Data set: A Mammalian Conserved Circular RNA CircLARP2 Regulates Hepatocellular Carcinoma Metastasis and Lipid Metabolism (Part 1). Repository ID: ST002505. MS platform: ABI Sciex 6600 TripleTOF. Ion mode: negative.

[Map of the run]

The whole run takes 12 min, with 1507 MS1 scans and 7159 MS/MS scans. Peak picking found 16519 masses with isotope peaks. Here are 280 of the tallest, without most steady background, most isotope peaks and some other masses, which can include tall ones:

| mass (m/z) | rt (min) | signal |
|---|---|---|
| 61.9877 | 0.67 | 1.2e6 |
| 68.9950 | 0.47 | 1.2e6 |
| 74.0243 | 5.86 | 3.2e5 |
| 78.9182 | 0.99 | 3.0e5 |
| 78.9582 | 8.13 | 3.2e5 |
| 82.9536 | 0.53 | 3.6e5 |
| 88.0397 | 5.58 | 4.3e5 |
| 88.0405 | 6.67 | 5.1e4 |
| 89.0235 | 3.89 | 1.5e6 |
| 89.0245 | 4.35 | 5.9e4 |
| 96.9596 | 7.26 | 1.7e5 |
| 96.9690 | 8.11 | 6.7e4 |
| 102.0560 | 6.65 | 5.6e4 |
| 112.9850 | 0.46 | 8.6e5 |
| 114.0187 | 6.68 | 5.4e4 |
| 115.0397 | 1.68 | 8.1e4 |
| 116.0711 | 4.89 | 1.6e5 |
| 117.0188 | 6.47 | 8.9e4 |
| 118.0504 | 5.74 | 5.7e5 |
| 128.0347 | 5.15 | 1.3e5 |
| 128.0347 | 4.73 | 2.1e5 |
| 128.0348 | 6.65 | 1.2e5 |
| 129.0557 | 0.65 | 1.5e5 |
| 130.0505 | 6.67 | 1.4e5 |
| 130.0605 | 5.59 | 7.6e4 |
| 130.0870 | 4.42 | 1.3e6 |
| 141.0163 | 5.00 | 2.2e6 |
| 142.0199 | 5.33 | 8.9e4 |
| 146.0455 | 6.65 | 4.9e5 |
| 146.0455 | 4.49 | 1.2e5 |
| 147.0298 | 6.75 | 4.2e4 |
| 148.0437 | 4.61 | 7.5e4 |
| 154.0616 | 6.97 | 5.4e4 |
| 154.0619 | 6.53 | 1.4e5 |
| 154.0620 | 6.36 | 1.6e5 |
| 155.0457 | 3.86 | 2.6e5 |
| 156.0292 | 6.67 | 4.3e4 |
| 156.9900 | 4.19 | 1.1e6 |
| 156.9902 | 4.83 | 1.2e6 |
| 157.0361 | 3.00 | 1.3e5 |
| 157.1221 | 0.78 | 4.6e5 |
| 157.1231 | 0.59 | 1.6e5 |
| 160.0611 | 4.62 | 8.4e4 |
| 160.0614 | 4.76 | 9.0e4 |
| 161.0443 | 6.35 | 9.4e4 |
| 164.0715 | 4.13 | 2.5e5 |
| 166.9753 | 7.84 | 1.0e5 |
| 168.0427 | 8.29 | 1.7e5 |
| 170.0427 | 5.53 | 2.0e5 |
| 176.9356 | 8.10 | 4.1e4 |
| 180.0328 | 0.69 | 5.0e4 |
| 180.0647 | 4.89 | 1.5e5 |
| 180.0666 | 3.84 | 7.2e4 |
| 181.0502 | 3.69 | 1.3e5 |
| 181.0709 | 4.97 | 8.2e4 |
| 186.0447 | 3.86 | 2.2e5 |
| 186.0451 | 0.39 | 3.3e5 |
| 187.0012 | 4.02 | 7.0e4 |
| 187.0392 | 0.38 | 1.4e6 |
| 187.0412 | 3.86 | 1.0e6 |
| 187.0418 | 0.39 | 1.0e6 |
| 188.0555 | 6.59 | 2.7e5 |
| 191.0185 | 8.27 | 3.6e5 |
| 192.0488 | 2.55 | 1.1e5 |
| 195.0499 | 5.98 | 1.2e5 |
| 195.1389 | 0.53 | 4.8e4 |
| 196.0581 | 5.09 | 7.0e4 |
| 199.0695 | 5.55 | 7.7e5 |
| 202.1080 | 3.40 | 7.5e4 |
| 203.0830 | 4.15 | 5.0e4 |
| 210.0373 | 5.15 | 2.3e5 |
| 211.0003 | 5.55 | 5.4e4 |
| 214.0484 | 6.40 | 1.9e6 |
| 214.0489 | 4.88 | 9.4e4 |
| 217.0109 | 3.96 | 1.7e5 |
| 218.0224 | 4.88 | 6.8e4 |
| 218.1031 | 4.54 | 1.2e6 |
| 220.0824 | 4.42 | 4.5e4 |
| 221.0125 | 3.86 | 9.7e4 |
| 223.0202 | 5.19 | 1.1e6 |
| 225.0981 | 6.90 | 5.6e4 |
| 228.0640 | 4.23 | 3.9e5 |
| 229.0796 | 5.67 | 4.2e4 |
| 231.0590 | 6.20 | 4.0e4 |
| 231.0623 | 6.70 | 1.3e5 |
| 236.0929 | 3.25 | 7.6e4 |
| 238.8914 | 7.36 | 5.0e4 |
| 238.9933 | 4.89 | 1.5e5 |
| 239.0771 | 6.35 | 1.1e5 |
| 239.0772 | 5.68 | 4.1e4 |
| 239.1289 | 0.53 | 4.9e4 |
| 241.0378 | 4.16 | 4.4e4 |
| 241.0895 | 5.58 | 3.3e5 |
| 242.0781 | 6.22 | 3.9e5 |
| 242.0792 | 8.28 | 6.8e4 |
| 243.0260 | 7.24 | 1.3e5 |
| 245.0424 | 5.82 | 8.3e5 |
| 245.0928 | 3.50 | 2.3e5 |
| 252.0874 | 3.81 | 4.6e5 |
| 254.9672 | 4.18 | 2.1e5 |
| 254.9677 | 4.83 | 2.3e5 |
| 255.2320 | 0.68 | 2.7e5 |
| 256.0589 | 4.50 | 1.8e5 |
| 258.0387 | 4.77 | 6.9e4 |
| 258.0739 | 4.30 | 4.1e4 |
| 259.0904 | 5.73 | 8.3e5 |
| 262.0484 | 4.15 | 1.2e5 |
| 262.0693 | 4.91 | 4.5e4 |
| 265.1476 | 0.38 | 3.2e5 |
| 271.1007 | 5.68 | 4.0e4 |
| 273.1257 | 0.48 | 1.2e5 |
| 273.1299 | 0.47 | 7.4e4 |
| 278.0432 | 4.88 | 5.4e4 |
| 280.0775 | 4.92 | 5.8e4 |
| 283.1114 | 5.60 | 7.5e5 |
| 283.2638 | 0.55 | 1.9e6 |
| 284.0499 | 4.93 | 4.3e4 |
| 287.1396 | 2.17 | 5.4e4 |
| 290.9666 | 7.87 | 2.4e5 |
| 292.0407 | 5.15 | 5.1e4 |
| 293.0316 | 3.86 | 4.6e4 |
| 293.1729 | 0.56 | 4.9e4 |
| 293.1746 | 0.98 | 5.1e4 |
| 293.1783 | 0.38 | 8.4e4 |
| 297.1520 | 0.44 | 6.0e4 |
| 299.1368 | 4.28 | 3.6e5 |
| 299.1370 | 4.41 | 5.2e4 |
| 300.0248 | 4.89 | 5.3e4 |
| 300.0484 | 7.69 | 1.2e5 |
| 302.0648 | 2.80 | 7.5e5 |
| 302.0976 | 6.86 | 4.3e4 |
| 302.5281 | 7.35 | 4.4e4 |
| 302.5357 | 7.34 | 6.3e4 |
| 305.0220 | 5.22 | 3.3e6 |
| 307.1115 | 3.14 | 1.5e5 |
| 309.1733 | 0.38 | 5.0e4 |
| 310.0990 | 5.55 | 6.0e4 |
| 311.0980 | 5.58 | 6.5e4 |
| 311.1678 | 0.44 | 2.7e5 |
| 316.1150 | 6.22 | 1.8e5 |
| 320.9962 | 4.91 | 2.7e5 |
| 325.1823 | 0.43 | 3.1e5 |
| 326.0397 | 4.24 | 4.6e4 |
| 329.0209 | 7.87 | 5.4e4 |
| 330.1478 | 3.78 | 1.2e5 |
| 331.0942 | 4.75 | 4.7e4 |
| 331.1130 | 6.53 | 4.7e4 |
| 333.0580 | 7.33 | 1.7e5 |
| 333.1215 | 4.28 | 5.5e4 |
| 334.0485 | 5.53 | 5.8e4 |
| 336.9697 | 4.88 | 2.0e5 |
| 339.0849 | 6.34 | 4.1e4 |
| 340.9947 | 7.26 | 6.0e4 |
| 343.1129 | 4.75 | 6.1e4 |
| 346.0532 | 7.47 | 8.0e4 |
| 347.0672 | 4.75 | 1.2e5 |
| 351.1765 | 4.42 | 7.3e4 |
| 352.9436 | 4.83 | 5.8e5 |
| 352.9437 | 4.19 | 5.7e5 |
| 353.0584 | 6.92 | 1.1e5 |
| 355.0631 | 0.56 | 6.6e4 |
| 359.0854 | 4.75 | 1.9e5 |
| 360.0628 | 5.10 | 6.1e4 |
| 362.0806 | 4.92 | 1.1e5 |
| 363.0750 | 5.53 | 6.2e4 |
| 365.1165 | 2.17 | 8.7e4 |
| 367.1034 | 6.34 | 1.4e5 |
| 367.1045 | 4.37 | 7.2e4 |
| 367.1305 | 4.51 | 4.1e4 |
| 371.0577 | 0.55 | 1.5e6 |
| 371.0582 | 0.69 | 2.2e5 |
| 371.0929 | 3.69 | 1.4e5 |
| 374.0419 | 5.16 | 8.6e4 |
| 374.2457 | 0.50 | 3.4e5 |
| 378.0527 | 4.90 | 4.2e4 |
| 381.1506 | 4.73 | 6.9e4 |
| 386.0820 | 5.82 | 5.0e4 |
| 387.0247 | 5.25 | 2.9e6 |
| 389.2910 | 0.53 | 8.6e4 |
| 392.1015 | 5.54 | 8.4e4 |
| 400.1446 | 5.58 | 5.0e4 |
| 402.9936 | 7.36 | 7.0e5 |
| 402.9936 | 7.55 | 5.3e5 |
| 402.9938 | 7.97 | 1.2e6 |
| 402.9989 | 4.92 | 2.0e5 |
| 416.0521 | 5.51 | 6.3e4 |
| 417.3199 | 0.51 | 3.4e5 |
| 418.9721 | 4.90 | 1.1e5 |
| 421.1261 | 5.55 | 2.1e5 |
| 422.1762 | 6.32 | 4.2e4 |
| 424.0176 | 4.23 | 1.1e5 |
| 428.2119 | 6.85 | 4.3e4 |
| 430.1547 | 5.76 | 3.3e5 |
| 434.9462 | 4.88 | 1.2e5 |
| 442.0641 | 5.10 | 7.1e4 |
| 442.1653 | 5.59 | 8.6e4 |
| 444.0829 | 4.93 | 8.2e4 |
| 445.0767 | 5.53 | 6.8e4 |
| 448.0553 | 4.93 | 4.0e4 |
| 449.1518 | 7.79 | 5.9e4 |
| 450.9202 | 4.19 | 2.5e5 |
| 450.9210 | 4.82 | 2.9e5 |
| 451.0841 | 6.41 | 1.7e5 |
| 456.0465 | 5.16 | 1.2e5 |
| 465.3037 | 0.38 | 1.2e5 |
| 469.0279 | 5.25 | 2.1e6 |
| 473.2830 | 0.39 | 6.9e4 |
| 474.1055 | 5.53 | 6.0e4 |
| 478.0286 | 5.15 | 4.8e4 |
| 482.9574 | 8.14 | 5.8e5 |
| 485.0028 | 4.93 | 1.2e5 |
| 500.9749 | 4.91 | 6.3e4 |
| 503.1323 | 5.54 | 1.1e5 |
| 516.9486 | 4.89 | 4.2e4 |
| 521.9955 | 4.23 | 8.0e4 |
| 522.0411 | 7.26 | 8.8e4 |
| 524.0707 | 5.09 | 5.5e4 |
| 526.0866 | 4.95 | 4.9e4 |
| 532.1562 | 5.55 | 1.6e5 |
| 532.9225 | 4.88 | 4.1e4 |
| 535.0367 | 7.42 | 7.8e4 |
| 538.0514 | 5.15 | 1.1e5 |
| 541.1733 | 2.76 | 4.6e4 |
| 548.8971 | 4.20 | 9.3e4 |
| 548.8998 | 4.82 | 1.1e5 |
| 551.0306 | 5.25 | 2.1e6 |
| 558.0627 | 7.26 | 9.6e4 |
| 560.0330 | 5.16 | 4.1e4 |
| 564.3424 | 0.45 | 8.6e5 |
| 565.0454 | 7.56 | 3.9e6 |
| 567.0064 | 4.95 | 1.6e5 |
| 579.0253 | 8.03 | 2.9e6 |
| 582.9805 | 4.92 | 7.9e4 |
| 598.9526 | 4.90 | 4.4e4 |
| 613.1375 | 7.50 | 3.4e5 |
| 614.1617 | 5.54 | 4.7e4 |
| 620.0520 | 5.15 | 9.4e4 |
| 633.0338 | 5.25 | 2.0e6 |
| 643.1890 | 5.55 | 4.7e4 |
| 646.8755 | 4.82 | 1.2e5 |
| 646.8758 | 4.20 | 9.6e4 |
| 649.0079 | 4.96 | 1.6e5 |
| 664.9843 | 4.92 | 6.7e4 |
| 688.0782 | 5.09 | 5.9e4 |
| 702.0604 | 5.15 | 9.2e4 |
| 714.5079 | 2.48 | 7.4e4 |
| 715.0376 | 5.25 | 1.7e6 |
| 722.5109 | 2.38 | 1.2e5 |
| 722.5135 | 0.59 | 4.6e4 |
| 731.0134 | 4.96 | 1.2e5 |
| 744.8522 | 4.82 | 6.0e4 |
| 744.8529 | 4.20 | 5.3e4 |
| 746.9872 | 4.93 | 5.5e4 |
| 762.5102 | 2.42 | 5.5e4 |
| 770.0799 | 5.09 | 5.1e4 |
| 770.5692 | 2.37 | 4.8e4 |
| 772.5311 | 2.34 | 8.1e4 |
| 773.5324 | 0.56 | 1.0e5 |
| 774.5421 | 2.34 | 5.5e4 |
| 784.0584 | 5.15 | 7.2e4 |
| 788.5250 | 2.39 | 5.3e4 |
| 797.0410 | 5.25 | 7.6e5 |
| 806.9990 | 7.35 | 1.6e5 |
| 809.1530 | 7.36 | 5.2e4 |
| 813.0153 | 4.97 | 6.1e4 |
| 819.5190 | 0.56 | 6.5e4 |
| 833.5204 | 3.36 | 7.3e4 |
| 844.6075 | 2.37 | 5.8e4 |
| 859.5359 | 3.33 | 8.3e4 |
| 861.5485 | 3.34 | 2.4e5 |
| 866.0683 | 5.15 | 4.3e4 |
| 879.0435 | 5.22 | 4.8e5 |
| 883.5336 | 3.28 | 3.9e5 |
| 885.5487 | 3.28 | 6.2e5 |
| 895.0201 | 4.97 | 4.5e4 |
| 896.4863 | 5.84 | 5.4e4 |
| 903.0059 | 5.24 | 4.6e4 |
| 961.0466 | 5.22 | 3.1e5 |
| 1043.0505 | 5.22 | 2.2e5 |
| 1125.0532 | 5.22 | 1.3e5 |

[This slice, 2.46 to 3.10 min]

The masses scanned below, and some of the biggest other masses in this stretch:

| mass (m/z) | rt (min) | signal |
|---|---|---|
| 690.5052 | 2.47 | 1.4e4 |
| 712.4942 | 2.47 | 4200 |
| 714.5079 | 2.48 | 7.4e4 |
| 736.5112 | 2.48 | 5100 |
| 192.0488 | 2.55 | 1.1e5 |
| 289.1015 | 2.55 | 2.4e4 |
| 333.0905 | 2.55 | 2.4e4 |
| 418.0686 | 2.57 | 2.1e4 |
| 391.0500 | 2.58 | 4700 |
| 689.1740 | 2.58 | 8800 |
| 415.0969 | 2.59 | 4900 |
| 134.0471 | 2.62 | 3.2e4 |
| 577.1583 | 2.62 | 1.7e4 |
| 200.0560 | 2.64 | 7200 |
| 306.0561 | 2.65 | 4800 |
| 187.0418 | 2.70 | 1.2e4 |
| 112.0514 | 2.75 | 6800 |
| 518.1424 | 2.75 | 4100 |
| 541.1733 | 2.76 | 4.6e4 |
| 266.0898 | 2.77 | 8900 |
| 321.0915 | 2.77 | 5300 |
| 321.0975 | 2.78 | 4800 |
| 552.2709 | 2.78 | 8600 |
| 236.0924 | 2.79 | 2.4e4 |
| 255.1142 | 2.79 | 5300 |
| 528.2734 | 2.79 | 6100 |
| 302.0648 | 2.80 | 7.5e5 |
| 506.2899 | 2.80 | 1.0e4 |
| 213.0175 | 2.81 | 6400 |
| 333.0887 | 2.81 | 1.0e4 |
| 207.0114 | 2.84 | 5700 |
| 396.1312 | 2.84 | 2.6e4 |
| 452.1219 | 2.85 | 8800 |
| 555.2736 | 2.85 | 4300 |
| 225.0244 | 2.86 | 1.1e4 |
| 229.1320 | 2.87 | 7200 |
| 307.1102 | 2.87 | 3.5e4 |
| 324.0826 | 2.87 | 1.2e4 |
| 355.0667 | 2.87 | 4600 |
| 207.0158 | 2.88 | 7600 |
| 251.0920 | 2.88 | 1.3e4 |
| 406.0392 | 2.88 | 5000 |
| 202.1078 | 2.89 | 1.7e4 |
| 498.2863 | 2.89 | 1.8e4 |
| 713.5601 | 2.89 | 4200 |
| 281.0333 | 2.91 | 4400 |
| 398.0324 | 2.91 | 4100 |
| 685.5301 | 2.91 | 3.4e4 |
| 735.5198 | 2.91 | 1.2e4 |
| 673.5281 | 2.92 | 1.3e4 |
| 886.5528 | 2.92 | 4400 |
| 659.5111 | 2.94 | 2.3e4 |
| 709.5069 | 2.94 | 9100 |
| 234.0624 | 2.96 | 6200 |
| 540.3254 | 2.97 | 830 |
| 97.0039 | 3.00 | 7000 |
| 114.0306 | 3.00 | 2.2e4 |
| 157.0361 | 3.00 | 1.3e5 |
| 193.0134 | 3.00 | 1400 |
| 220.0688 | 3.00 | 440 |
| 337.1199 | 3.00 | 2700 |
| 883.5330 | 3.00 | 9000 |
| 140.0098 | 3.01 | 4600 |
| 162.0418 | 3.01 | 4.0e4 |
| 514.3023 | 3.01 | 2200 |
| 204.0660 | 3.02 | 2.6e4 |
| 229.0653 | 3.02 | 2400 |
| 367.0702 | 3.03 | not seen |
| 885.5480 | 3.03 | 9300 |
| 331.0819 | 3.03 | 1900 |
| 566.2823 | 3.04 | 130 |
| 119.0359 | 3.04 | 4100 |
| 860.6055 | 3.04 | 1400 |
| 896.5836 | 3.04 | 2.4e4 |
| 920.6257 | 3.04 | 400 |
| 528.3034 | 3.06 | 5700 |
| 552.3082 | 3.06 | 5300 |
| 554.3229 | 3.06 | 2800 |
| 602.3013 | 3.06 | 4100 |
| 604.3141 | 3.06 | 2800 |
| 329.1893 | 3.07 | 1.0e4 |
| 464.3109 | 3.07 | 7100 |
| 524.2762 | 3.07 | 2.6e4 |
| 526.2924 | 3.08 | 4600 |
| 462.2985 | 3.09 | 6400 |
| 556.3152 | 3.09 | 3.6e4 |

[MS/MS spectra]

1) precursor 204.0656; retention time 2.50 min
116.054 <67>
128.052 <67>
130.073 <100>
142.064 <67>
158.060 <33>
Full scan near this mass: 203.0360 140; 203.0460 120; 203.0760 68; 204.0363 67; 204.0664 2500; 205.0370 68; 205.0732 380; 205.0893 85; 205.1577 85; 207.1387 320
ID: Composition C11H10NO3-; not identified further. A better scan would help confirm this. Some main peaks are unassigned, so the spectrum may be mixed.

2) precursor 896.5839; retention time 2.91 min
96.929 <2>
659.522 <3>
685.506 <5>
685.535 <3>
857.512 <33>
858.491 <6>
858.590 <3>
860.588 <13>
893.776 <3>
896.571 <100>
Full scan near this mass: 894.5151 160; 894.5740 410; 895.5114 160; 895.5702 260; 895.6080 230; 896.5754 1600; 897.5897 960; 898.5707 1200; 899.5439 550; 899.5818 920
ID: Best ion formula, uncertain: C46H87ClNO13-. Another ion of the same compound would help confirm this.

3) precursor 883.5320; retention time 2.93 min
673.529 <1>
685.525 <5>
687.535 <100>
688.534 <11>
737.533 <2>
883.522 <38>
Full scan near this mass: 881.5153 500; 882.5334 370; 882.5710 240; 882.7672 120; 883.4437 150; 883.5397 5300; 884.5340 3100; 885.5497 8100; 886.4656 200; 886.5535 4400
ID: Ion C47H80O13P-, likely [M-H]- of C47H81O13P; structure open. A better scan would help confirm this. (p = 0.71)

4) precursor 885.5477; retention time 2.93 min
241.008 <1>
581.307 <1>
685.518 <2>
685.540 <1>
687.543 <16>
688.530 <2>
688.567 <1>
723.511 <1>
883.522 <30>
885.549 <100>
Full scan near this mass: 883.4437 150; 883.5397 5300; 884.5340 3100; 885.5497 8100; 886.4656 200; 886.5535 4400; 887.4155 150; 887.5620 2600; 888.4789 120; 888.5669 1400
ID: Best ion formula, uncertain: C47H82O13P-.

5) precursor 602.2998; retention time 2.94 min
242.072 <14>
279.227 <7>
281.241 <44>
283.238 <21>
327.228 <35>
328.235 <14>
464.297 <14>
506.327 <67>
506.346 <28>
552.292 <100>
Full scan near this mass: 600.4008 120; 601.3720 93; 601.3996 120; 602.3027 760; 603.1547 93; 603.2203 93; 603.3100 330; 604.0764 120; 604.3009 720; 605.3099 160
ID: Best ion formula, uncertain: C30H50ClNO7P-. A better scan would help confirm this.

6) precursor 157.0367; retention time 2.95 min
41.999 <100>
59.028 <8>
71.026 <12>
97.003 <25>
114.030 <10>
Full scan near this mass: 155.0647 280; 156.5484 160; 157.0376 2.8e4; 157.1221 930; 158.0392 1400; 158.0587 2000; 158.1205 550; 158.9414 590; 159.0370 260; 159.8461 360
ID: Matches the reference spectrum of Allantoin. Formula C4H6N4O3, ion [M-H]-, structure C1(=O)NC(=O)C(NC(N)=O)N1. A positional isomer or stereoisomer could give the same spectrum.
Annotated peaks: 114.030 = C3H4N3O2- loss of HNCO; 97.003 = C3HN2O2- loss of CH4N2O; 71.026 = C2H3N2O- loss of C2H2N2O2; 41.999 = CNO- cyanate

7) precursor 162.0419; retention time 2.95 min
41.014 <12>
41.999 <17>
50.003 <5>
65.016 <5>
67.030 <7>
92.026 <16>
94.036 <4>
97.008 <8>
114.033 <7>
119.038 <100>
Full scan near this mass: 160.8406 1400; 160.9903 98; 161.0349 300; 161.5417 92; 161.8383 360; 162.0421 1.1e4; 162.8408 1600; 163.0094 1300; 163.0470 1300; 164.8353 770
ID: Best ion formula, uncertain: C6H4N5O-. May be an in-source fragment. Some main peaks are unassigned, so the spectrum may be mixed.

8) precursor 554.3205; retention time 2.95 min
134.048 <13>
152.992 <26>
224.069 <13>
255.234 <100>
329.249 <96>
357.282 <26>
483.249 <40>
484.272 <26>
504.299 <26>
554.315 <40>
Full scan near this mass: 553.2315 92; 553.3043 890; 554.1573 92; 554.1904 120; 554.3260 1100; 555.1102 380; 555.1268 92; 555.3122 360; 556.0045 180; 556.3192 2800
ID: Tentatively the lipid LPE 22:2 (C27H52NO7P, [M+Na-2H]-). Another ion of the same compound would help confirm this. (p = 0.69).
Annotated peaks: 554.315 = C27H50NNaO7P- precursor; 483.249 = C23H41NaO7P- loss of C4H9N; 357.282 = C24H37O2-; 329.249 = C22H33O2-; 255.234 = C16H31O2-; 152.992 = CH7NaO5P-

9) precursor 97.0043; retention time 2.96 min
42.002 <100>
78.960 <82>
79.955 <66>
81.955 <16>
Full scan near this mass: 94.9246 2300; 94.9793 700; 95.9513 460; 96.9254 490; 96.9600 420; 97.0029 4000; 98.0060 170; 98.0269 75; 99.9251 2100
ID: Elutes with scan 6, whose fragments include this mass, so it may be a piece formed before the scan. Without that clue: Reads as inorganic or metal-containing ion. (p = 0.80)

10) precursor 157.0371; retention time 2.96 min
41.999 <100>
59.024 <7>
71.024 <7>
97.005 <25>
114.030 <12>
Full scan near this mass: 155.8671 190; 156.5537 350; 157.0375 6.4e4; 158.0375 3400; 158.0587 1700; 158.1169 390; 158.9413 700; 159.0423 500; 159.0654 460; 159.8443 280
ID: Putatively Allantoin (C4H6N4O3, [M-H]-): NC(=O)NC1NC(=O)NC1=O.
Annotated peaks: 114.030 = C3H4N3O2- loss of HNCO; 97.005 = C3HN2O2- loss of CH4N2O; 71.024 = C2H3N2O- loss of C2H2N2O2; 41.999 = CNO- cyanate

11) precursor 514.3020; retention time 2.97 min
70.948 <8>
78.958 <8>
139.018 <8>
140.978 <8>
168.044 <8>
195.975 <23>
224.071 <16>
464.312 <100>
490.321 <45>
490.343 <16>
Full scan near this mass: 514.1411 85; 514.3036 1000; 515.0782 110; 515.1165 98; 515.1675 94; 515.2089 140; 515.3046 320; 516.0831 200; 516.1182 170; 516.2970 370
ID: Best ion formula, uncertain: C24H50ClNO6P-. A better scan would help confirm this. (p = 0.69)

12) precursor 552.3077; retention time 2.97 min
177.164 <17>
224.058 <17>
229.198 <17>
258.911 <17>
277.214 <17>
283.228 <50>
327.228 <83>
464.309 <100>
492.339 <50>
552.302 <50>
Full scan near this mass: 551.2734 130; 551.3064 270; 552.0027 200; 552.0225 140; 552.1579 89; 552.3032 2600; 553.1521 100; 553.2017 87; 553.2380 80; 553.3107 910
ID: Composition C29H47NO7P-; not identified further. A better scan would help confirm this.

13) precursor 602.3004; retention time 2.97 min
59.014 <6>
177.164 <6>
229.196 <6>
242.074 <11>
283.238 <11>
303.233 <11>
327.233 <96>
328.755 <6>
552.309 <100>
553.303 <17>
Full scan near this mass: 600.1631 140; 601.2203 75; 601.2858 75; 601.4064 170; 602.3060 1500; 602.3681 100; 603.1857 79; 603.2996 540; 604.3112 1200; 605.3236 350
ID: Best ion formula, uncertain: C30H50ClNO7P-.

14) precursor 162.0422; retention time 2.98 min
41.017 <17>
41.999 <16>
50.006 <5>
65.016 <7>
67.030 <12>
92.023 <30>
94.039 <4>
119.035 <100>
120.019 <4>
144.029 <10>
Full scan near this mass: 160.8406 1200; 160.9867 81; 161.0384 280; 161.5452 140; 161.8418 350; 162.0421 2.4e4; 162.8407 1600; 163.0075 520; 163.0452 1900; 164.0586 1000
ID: Best ion formula, uncertain: C6H4N5O-. May be an in-source fragment. (p = 0.70).
Annotated peaks: 119.035 = C5H3N4- loss of HNCO; 67.030 = C3H3N2- loss of C3HN3O; 41.999 = CNO-

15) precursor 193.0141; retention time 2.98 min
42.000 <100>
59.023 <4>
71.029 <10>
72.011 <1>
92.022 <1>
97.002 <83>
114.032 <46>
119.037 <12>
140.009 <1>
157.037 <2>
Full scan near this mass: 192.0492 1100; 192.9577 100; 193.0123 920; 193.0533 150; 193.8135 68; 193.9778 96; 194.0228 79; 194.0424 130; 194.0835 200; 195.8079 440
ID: Comes out with scan 6, and together they fit one molecule, C4H6N4O3, as [M-H]- there and [M+Cl]- here. [M+Cl]- of C4H6N4O3, probably Allantoin, NC(=O)NC1N=C(O)N=C1O. (p = 0.89).
Candidates for C4H6N4O3 [M+Cl]-, with the chance of each: Allantoin, NC(=O)NC1N=C(O)N=C1O, p=89%; something else, p=11%
Annotated peaks: 114.032 = C3H4N3O2- loss of CH2ClNO; 42.000 = CNO- cyanate

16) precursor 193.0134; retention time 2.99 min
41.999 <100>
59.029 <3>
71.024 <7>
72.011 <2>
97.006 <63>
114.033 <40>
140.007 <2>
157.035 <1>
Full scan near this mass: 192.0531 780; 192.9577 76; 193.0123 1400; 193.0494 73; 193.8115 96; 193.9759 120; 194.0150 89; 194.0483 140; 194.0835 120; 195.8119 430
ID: Elutes with scan 6, and the two masses fit one molecule, C4H6N4O3, as [M-H]- there and [M+Cl]- here. [M+Cl]- of C4H6N4O3, probably Allantoin, NC(=O)NC1N=C(O)N=C1O. (p = 0.89). Class: Azoles.
Candidates for C4H6N4O3 [M+Cl]-, with the chance of each: Allantoin, NC(=O)NC1N=C(O)N=C1O, p=89%; something else, p=11%
Annotated peaks: 97.006 = C2H6ClO2- loss of C2N4O; 71.024 = C2H3N2O-; 41.999 = CNO- cyanate

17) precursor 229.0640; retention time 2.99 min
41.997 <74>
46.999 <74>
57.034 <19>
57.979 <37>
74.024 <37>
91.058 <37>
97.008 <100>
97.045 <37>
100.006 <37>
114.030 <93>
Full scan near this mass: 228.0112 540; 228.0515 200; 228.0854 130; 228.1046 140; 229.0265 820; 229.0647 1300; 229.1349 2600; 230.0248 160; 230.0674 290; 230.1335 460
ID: Possibly a dimer of the ion at 114.030. Fragments with one fitting formula: 74.024 C2H4NO2-, 57.034 C3H5O-. The spectrum may be mixed.

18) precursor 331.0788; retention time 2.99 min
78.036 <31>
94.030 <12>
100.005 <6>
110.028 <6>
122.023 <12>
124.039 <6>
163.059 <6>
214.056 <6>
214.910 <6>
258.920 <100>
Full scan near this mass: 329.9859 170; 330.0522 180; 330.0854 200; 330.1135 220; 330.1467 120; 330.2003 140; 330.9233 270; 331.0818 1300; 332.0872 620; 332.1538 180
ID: Best ion formula, uncertain: C17H15O7-. A better scan would help confirm this. Some main peaks are unassigned, so the spectrum may be mixed.

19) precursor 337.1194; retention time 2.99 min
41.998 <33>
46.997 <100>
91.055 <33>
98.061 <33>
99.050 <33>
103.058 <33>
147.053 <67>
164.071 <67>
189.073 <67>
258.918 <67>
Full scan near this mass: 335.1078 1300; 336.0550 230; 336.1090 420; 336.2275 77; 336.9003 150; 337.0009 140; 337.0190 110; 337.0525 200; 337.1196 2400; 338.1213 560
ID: Best ion formula, uncertain: C19H17N2O4-. A better scan would help confirm this. Some main peaks are unassigned, so the spectrum may be mixed.

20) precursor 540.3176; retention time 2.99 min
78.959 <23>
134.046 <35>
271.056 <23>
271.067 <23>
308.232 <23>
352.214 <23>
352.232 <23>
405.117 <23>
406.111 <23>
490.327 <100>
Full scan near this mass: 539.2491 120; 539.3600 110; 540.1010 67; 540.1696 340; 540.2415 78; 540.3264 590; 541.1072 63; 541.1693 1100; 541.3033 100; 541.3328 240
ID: Formula candidates: C25H52NO7P2-, score 0.15.

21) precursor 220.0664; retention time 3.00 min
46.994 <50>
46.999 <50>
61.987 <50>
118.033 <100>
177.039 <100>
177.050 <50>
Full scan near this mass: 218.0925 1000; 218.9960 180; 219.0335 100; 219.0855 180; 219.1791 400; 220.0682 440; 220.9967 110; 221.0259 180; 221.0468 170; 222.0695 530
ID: Composition C8H14NO4S-; not identified further. A better scan would help confirm this. Some main peaks are unassigned, so the spectrum may be mixed.

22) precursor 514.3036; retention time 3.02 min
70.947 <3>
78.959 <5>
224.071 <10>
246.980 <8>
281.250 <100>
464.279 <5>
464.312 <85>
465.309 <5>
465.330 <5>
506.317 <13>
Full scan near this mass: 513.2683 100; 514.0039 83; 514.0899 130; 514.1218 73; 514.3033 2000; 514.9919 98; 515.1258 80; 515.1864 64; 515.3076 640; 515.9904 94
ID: Best ion formula, uncertain: C24H50ClNO6P-. A better scan would help confirm this. (p = 0.69).
Annotated peaks: 465.330 = C24H50O6P- loss of ClN; 281.250 = C18H33O2-

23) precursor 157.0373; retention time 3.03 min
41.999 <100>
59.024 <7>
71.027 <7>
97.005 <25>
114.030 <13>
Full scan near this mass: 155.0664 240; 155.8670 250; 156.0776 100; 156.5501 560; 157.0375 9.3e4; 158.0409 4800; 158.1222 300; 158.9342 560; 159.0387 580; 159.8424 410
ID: Putatively Allantoin (C4H6N4O3, [M-H]-): NC(=O)NC1NC(=O)NC1=O.
Annotated peaks: 114.030 = C3H4N3O2- loss of HNCO; 97.005 = C3HN2O2- loss of CH4N2O; 41.999 = CNO- cyanate

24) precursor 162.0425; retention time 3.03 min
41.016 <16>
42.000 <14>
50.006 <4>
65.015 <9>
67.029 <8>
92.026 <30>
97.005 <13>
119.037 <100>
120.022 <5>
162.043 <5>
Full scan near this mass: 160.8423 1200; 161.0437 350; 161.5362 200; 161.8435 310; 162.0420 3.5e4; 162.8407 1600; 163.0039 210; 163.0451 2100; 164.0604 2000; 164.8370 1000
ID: [M-H]- of C6H5N5O. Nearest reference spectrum Pterin, N=c1nc(O)c2nccnc2[nH]1; the fit is partial, so an isomer is as likely.
Annotated peaks: 162.043 = C6H4N5O- precursor; 119.037 = C5H3N4- loss of HNCO; 92.026 = C4H2N3- loss of C2H2N2O; 67.029 = C3H3N2- loss of C3HN3O; 65.015 = C3HN2- loss of C3H3N3O

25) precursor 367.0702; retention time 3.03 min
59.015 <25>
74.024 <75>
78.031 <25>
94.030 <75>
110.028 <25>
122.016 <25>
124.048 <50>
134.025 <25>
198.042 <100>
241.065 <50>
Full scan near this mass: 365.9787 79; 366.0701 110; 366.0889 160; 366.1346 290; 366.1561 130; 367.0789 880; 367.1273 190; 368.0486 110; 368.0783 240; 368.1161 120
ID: Fragments with one fitting formula: 74.024 C2H4NO2-, 59.015 C2H3O2-. Formula candidates: C15H16N2O7P-, score 0.35.

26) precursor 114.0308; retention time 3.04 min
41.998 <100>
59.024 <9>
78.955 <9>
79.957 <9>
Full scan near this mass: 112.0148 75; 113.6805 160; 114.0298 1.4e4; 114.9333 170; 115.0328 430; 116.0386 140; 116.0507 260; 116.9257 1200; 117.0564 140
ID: Appears at about the same time as scan 10, whose fragments include this mass, so it may be a piece broken off in the ion source. Going by this scan only: Composition C3H4N3O2-; not identified further. (p = 0.99).
Candidates for C3H5N3O2 [M-H]-, with the chance of each: 1-Aminohydantoin, NN1CC(=O)NC1=O, p=16%; something else, p=84%
Annotated peaks: 41.998 = CNO- loss of C2H4N2O

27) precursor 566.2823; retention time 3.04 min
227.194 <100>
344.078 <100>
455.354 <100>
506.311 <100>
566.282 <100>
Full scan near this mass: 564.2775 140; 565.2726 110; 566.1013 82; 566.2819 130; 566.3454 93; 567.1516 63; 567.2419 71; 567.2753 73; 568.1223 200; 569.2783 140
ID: Best ion formula, uncertain: C24H51Cl2NO7P-. Another ion of the same compound would help confirm this. The spectrum may be mixed.

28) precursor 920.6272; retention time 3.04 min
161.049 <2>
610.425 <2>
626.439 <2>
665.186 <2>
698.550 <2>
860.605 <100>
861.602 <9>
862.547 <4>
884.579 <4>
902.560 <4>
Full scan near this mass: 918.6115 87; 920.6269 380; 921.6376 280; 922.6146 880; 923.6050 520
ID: Comes out with scan 2, and together they fit one molecule, C46H87NO13, as [M+Cl]- there and [M+CH3COO]- here. Tentatively the lipid Hex2Cer 34:1;O2 (C46H87NO13, [M+CH3COO]-). (p = 0.51).
Annotated peaks: 862.547 = C44H80NO15- loss of C4H10; 860.605 = C46H86NO13- loss of C2H4O2

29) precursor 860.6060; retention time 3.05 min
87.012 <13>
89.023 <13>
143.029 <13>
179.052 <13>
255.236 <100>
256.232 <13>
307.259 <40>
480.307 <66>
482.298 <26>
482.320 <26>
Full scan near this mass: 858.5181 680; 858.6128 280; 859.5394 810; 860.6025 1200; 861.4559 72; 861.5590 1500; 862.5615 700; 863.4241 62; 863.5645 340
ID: Elutes with scan 28, and the two masses fit one molecule, C46H87NO13, as [M+CH3COO]- there and [M-H]- here. That would make the ion C46H86NO13-.
Annotated peaks: 482.298 = C22H44NO10-; 89.023 = C3H5O3-

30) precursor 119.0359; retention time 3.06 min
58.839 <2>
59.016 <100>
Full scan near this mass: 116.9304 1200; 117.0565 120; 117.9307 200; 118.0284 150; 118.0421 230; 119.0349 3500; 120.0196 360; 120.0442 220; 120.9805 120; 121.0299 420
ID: Elutes with scan 24, which has this ion among its fragments, so it may be a piece formed before the scan. Going by this scan only: Best ion formula, uncertain: C4H7O4-. May be an in-source fragment. Some main peaks are unassigned, so the spectrum may be mixed.

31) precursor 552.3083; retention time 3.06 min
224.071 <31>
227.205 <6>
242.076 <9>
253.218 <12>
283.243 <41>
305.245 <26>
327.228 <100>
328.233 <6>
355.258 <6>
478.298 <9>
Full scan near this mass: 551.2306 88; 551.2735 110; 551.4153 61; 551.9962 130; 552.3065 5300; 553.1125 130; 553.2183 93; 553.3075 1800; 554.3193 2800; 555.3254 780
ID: Composition C29H47NO7P-; not identified further. (p = 0.95). Class: Glycerophospholipids. A better scan would help confirm this.
Annotated peaks: 355.258 = C17H40O5P-; 327.228 = C15H36O5P-; 305.245 = C20H33O2-; 283.243 = C21H31-; 253.218 = C16H29O2-; 224.071 = C14H10NO2-

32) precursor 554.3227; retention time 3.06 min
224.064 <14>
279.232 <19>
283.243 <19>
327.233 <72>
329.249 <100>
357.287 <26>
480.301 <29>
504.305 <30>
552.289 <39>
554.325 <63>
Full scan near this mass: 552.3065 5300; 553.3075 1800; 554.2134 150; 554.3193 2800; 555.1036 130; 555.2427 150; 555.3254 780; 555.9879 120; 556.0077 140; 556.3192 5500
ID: Tentatively the lipid LPE 24:5 (C29H50NO7P, [M-H]-). (p = 0.58).
Annotated peaks: 554.325 = C29H49NO7P- precursor; 504.305 = C25H47NO7P- loss of C4H2; 329.249 = C22H33O2-; 327.233 = C22H31O2-; 283.243 = C21H31-; 279.232 = C18H31O2-

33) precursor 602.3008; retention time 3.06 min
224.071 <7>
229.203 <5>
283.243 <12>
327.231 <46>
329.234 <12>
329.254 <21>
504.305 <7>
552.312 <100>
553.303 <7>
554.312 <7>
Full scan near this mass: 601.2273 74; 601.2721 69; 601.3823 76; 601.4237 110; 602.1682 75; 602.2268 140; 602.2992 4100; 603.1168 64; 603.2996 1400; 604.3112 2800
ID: Best ion formula, uncertain: C30H50ClNO7P-.

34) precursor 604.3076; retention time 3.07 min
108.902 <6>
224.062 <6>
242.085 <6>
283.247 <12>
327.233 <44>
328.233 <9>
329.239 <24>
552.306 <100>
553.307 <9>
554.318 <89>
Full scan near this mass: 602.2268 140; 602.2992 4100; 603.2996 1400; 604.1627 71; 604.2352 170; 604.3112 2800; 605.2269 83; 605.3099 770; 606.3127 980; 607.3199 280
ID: Tentatively the lipid LPC 22:6 (C30H50NO7P, [M+Cl]-). What was isolated is the M+2 isotope of that ion. (p = 0.52)

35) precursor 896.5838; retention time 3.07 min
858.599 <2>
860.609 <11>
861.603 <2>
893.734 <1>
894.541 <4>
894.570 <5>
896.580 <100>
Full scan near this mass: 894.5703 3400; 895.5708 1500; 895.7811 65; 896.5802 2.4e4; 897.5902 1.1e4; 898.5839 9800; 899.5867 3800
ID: Comes out with scan 28, and together they fit one molecule, C46H87NO13, as [M+CH3COO]- there and [M+Cl]- here. The ion is then C46H87ClNO13-.

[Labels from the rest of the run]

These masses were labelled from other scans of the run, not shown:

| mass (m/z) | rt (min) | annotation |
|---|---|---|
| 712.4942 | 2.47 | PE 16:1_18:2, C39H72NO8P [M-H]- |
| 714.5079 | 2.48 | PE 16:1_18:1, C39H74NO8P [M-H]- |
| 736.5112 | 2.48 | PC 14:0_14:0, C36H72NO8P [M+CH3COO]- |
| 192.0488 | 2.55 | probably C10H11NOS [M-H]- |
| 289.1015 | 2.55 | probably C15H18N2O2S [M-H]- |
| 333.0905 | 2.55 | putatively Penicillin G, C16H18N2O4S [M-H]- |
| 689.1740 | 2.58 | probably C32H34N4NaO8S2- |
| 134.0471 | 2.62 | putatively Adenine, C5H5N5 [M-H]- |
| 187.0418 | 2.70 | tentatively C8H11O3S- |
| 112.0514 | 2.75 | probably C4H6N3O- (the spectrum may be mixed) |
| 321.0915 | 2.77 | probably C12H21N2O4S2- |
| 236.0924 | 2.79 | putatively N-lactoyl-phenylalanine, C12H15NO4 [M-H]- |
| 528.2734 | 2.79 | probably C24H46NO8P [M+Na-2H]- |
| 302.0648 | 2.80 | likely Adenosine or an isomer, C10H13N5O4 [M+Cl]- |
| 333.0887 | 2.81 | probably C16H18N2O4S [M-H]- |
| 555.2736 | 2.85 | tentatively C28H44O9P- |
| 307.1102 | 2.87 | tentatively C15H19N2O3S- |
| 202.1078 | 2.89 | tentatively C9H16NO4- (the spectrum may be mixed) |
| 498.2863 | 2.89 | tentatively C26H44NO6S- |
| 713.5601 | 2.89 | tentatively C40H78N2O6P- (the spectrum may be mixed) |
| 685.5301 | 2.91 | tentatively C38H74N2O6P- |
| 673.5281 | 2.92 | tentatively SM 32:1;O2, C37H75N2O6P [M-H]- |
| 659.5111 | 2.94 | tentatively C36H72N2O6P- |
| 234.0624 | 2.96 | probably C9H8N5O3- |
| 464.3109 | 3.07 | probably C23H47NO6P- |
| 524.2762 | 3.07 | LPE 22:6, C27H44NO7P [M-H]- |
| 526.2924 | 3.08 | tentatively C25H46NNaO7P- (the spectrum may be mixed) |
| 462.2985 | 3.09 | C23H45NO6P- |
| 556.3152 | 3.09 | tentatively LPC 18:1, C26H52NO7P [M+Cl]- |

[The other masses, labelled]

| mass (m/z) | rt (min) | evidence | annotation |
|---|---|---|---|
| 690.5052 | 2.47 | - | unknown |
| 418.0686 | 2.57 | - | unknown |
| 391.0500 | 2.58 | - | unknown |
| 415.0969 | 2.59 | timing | probably [M-H+CH3COONa]- of the molecule that gives 333.0905 (putatively Penicillin G) |
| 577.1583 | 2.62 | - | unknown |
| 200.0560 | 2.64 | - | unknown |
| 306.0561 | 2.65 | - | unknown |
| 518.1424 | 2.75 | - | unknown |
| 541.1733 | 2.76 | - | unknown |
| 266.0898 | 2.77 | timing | probably [M-H]- of the molecule that gives 302.0648 (likely Adenosine or an isomer) |
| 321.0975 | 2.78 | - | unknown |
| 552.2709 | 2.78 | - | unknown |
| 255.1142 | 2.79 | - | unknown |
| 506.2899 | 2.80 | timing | probably [M-H]- of the molecule that gives 528.2734 (C24H46NO8P) |
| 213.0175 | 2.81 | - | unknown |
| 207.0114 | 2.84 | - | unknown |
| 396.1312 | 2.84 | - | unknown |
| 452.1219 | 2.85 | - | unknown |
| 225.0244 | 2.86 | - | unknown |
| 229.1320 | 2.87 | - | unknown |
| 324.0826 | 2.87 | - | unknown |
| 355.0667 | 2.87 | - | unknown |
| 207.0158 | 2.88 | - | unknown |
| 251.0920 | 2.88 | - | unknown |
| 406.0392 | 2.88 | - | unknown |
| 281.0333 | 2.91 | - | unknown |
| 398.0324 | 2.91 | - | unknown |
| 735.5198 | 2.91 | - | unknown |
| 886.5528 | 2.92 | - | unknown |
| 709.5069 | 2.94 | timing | probably [M+Cl]- of the molecule that gives 673.5281 (tentatively SM 32:1;O2) |
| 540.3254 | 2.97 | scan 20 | unknown |
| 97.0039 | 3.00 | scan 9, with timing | probably an in-source fragment of the molecule that gives 157.0361 (putatively Allantoin) |
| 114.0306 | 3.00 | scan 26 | C3H4N3O2- |
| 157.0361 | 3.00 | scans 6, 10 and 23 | putatively Allantoin, C4H6N4O3 [M-H]- |
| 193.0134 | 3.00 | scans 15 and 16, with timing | probably [M+Cl]- of the molecule that gives 157.0361 (putatively Allantoin) |
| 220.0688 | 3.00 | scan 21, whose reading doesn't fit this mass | unknown |
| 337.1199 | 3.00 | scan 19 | tentatively C19H17N2O4- (the spectrum may be mixed) |
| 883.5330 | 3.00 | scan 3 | probably C47H81O13P [M-H]- |
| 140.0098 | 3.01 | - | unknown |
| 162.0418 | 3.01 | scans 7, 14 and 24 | tentatively Pterin or an isomer, C6H5N5O [M-H]- |
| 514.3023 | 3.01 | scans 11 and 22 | tentatively C24H50ClNO6P- |
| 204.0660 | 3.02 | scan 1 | probably C11H10NO3- (the spectrum may be mixed) |
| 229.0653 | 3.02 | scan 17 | unknown |
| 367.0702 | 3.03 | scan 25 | unknown |
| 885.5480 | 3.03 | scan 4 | tentatively C47H82O13P- |
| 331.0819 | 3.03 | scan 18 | tentatively C17H15O7- (the spectrum may be mixed) |
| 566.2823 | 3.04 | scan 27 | tentatively C24H51Cl2NO7P- (the spectrum may be mixed) |
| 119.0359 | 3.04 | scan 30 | tentatively C4H7O4- (the spectrum may be mixed) |
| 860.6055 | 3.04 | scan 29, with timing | probably [M-H]- of the molecule that gives 920.6257 (tentatively Hex2Cer 34:1;O2) |
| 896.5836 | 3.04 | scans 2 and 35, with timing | probably [M+Cl]- of the molecule that gives 920.6257 (tentatively Hex2Cer 34:1;O2) |
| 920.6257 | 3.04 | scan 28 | tentatively Hex2Cer 34:1;O2, C46H87NO13 [M+CH3COO]- |
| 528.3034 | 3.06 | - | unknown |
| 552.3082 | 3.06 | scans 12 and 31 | probably C29H47NO7P- |
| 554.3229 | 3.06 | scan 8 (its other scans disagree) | tentatively LPE 22:2, C27H52NO7P [M+Na-2H]- |
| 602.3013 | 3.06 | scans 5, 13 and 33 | tentatively C30H50ClNO7P- |
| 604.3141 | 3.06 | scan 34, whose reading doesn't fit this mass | unknown |
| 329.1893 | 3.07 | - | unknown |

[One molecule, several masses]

- At 2.55 min, 2 masses probably come from one molecule, putatively Penicillin G (C16H18N2O4S): 333.0905 [M-H]- and 415.0969 [M-H+CH3COONa]-.
- At 2.79 min, 2 masses probably come from one molecule, C24H46NO8P: 528.2734 [M+Na-2H]- and 506.2899 [M-H]-.
- At 2.80 min, 2 masses probably come from one molecule, likely Adenosine or an isomer (C10H13N5O4): 302.0648 [M+Cl]- and 266.0898 [M-H]-.
- At 2.92 min, 2 masses probably come from one molecule, tentatively SM 32:1;O2 (C37H75N2O6P): 673.5281 [M-H]- and 709.5069 [M+Cl]-.
- At 3.00 min, 3 masses probably come from one molecule, putatively Allantoin (C4H6N4O3): 157.0361 [M-H]-, 193.0134 [M+Cl]- and 97.0039 fragment.
- At 3.04 min, 3 masses probably come from one molecule, tentatively Hex2Cer 34:1;O2 (C46H87NO13): 920.6257 [M+CH3COO]-, 860.6055 [M-H]- and 896.5836 [M+Cl]-.